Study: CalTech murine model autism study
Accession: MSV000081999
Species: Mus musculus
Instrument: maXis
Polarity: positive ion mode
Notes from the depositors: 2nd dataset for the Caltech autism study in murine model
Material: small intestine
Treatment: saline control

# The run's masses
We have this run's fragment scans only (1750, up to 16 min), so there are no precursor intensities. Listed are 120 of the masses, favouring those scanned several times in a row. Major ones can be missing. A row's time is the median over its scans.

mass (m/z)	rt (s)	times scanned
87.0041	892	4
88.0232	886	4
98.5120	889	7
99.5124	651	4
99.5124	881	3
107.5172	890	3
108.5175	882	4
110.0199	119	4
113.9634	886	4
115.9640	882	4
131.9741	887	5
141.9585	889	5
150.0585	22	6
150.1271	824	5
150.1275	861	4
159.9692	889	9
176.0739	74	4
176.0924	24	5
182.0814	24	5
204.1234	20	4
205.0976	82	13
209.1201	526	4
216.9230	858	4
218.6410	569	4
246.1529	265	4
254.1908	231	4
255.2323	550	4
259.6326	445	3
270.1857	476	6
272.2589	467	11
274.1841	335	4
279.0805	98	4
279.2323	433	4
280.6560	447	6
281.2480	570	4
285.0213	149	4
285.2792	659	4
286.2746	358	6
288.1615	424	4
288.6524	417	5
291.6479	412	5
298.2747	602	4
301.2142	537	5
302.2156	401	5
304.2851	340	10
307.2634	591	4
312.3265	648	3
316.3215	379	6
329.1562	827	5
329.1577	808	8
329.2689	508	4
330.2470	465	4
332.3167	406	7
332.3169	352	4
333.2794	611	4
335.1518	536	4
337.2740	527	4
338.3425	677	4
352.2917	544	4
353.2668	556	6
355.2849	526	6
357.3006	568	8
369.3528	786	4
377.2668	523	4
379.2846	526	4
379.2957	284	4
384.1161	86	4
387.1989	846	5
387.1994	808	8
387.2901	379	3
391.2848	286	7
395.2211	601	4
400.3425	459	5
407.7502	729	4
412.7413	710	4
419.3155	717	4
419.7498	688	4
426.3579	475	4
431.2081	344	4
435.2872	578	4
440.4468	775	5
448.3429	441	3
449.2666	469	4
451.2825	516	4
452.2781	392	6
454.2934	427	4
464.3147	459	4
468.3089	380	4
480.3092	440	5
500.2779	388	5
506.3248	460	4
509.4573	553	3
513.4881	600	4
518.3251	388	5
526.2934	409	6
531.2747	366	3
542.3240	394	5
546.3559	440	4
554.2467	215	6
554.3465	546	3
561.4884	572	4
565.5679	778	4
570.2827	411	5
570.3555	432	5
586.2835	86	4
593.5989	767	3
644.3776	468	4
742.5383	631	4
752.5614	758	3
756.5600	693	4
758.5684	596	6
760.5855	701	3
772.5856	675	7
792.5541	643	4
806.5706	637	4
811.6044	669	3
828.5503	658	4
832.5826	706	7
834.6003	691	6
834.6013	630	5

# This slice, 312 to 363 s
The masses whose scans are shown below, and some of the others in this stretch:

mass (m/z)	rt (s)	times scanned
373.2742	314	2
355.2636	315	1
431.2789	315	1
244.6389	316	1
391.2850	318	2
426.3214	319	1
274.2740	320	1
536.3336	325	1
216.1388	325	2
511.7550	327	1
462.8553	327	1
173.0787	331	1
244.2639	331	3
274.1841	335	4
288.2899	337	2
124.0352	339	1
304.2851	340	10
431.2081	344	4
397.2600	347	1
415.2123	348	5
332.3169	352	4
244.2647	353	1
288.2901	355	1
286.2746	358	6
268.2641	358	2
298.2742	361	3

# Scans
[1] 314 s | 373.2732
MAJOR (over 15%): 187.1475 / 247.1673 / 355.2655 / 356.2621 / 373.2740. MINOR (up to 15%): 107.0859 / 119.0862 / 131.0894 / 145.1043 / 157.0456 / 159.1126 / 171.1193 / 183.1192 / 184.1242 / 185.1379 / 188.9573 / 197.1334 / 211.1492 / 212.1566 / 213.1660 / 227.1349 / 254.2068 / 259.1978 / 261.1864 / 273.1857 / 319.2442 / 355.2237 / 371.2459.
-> Tentative composition C24H37O3+.

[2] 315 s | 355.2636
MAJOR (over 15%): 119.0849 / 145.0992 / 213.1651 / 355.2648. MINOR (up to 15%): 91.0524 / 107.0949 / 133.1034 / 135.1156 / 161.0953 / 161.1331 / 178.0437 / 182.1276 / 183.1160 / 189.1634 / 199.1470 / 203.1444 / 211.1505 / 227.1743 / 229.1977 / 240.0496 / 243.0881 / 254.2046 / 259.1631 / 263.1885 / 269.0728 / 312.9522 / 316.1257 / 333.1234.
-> Tentative composition C24H35O2+.

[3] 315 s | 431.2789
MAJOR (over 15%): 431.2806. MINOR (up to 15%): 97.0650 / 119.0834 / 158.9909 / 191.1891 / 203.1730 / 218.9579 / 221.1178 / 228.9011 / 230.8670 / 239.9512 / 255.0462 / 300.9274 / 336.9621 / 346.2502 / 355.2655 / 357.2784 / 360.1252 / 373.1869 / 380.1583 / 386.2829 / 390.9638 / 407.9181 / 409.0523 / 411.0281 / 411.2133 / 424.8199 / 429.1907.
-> Mass differences fit C2H2O3 to 357.2784. Low-mass fragments fit 97.0650 C6H9O+. Formula: undetermined. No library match.

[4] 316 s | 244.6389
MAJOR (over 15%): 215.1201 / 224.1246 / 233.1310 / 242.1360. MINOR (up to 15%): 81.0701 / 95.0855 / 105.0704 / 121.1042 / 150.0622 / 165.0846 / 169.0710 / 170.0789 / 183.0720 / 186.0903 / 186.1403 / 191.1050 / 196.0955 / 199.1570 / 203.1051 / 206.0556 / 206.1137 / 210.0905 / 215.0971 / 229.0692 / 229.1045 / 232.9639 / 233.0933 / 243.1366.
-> Formula: undetermined. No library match.

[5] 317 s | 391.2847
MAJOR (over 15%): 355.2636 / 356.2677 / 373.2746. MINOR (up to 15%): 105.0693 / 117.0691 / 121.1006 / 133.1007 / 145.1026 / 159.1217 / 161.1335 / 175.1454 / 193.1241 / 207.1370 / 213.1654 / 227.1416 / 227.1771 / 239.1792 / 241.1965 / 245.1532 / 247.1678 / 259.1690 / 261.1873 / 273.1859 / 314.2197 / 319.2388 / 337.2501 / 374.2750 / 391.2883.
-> Composition C24H39O4+; not identified further. This scan alone may not settle the call.
Fragment ions:
- 105.0693 C8H9+
- 121.1006 C9H13+
- 245.1532 C16H21O2+
- 259.1690 C17H23O2+
- 355.2636 C24H35O2+
- 373.2746 C24H37O3+
- 391.2883 C24H39O4+ precursor
Candidates for C24H38O4 [M+H]+, with the chance of each:
- 6% 3a,7k-chenodeoxy-cholic-acid, CC(CCC(=O)O)C1CCC2C3C(=O)CC4CC(O)CCC4(C)C3CCC12C
- 4% 3beta-Hydroxy-11-oxo-5beta-cholan-24-oic Acid, CC(CCC(=O)O)C1CCC2C3CCC4CC(O)CCC4(C)C3C(=O)CC12C
- 90% none of these

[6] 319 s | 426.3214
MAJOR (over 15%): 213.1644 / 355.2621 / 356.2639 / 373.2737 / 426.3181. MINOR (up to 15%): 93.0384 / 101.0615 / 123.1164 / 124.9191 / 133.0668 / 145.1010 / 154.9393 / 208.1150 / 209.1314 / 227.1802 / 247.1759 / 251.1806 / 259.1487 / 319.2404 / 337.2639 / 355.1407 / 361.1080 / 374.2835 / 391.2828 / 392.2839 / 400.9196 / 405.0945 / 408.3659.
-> Low-mass fragments fit 145.1010 C11H13+, 123.1164 C9H15+. Formula: undetermined. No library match.

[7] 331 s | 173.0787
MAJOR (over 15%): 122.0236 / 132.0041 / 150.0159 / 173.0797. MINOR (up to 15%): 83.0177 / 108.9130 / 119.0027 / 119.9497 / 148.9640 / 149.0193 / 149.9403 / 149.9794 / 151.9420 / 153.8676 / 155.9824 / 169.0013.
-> Tentative composition C6H14NaO4+. This spectrum alone may not be enough to confirm it. Some main peaks are unassigned, so the spectrum may be mixed.

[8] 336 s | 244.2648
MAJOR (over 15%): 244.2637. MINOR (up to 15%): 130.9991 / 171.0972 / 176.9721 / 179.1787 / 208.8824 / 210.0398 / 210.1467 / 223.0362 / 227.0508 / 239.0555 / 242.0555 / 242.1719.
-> Tentative composition C15H34NO+. This scan alone may not settle the call.

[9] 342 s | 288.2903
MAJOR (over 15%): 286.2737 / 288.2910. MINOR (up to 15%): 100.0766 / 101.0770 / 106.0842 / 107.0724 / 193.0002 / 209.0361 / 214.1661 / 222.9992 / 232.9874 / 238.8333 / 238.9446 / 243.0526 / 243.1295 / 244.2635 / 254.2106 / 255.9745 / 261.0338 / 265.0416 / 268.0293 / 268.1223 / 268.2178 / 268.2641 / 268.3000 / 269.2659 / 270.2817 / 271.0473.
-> Tentative composition C17H38NO2+. This scan alone may not settle the call.

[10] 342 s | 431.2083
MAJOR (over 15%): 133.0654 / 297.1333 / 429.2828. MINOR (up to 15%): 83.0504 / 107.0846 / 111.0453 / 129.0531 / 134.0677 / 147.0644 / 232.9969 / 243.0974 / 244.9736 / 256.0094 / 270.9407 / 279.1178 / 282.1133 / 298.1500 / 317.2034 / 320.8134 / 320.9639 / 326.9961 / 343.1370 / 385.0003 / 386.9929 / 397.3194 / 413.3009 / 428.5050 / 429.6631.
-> Tentative composition C24H31O7+. This scan alone may not settle the call.
Fragment ions:
- 133.0654 C9H9O+
- 297.1333 C15H21O6+

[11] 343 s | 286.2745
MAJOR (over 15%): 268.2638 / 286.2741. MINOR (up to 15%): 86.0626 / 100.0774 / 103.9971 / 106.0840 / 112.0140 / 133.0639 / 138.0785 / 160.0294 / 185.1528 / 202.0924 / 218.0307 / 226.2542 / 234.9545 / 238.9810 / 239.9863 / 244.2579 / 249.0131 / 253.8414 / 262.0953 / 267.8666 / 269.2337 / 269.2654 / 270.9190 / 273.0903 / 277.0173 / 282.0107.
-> Composition C17H36NO2+; not identified further. This scan alone may not settle the call.
Fragment ions:
- 268.2638 C17H34NO+
- 286.2741 C17H36NO2+ precursor
Candidates for C17H35NO2 [M+H]+, with the chance of each:
- 4% 3-dehydro-15-methylhexadecasphinganine, CC(C)CCCCCCCCCCCC(=O)C(N)CO
- 96% none of these

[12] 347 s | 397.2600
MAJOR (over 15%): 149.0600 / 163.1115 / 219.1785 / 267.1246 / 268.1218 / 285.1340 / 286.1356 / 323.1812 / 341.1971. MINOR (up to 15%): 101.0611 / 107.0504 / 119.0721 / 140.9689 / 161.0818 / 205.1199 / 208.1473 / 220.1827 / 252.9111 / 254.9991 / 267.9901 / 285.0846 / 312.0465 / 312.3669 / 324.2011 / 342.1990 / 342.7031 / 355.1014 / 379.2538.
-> Tentative composition C22H37O6+. This scan alone may not settle the call.
Fragment ions:
- 149.0600 C9H9O2+
- 163.1115 C11H15O+
- 285.1340 C14H21O6+
- 341.1971 C18H29O6+
Candidates for C22H36O6 [M+H]+, with the chance of each:
- 13% CC(C)(C)c1cc(CCC(=O)OCC(CO)(CO)CO)cc(C(C)(C)C)c1O
- 3% 3,4-dibutoxy-2-heptyl-5,6-dihydroxybenzoic acid, CCCCCCCc1c(OCCCC)c(OCCCC)c(O)c(O)c1C(=O)O
- 84% none of these

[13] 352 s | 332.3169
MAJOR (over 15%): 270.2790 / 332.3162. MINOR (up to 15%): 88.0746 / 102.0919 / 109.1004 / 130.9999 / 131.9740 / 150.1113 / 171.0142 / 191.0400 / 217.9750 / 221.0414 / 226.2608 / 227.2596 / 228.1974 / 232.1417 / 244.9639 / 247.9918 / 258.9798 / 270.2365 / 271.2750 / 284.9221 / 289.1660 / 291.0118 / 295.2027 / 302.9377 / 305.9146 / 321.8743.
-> Tentative composition C19H42NO3+. This scan alone may not settle the call.

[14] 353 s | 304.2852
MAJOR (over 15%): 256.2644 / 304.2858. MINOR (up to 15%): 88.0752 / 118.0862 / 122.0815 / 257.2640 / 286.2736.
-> [M+H]+ of C17H37NO3; a weak lead is N,N-bis(2-hydroxyethyl)tridecan-1-amine oxide, CCCCCCCCCCCCC[N+]([O-])(CCO)CCO or something close to it.
Fragment ions:
- 88.0752 C4H10NO+
- 118.0862 C5H12NO2+
- 122.0815 C4H12NO3+
- 256.2644 C16H34NO+
- 286.2736 C17H36NO2+
- 304.2858 C17H38NO3+ precursor
Candidates for C17H37NO3 [M+H]+, with the chance of each:
- 40% N,N-bis(2-hydroxyethyl)tridecan-1-amine oxide, CCCCCCCCCCCCC[N+]([O-])(CCO)CCO
- 60% none of these

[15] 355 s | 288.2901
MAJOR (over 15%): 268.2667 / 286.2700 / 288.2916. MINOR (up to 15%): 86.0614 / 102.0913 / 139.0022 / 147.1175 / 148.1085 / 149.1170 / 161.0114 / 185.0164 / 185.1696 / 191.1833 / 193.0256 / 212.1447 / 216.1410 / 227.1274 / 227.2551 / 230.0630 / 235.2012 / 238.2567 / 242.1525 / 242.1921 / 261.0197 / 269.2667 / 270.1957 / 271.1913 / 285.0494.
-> Low-mass fragments fit 102.0913 C5H12NO+. Formula: undetermined. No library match.

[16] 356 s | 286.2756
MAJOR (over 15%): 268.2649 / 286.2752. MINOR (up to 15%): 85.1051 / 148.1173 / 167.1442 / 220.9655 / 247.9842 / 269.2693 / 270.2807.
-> Composition C17H36NO2+; not identified further. This scan alone may not settle the call.

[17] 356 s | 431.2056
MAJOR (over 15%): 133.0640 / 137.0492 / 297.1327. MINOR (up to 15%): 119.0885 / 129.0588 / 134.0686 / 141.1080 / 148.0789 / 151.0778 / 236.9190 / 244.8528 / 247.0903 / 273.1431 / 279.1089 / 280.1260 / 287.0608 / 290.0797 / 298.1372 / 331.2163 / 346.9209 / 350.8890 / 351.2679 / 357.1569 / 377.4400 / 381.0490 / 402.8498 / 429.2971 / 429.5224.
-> Tentative composition C24H31O7+. This scan alone may not settle the call.
Fragment ions:
- 133.0640 C9H9O+
- 297.1327 C15H21O6+

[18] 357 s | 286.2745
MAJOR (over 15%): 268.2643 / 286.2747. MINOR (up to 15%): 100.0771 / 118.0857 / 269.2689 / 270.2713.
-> Ion C17H36NO2+, likely [M+H]+ of C17H35NO2; structure open. This scan alone may not settle the call.
Fragment ions:
- 268.2643 C17H34NO+
- 286.2747 C17H36NO2+ precursor

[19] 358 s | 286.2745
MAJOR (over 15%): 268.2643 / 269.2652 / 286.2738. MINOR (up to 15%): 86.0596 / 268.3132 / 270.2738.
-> Ion C17H36NO2+, likely [M+H]+ of C17H35NO2; structure open. This scan alone may not settle the call.
Fragment ions:
- 268.2643 C17H34NO+
- 286.2738 C17H36NO2+ precursor

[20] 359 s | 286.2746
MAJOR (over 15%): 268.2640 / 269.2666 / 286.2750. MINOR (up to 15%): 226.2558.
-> Ion C17H36NO2+, likely [M+H]+ of C17H35NO2; structure open. This scan alone may not settle the call.
Fragment ions:
- 268.2640 C17H34NO+
- 286.2750 C17H36NO2+ precursor

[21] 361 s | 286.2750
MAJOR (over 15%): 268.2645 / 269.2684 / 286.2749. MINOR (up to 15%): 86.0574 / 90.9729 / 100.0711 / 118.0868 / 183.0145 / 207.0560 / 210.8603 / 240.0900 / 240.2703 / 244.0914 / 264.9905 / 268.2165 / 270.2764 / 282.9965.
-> Ion C17H36NO2+, likely [M+H]+ of C17H35NO2; structure open. This scan alone may not settle the call.
Fragment ions:
- 268.2645 C17H34NO+
- 286.2749 C17H36NO2+ precursor

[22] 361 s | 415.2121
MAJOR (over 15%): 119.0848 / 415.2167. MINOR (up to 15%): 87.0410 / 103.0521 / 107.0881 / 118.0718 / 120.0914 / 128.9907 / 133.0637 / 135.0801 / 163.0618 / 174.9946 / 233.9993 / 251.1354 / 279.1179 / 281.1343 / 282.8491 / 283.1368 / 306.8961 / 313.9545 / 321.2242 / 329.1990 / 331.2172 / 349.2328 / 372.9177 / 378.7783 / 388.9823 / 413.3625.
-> Ion C24H31O6+, likely [M+H]+ of C24H30O6; structure open.
Fragment ions:
- 119.0848 C9H11+
- 135.0801 C9H11O+

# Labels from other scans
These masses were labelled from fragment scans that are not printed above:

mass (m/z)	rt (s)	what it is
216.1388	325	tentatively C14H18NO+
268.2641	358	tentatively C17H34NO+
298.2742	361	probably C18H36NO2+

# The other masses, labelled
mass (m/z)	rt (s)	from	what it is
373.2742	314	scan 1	tentatively C24H37O3+
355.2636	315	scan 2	tentatively C24H35O2+
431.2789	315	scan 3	unknown
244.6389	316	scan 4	unknown
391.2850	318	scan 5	probably C24H39O4+
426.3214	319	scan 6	unknown
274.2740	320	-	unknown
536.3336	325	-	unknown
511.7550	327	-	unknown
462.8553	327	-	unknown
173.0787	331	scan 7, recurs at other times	tentatively C6H14NaO4+ (the spectrum may be mixed) (perhaps background, or a peak's tail)
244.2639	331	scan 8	tentatively C15H34NO+
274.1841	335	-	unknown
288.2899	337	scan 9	tentatively C17H38NO2+
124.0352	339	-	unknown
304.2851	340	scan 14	tentatively N,N-bis(2-hydroxyethyl)tridecan-1-amine oxide or an isomer, C17H37NO3 [M+H]+, usually a lab contaminant
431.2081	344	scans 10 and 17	tentatively C24H31O7+
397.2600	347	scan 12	tentatively C22H37O6+
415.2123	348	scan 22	probably C24H30O6 [M+H]+
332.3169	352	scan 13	tentatively C19H42NO3+
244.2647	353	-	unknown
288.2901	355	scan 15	unknown
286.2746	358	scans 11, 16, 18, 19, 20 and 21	probably C17H35NO2 [M+H]+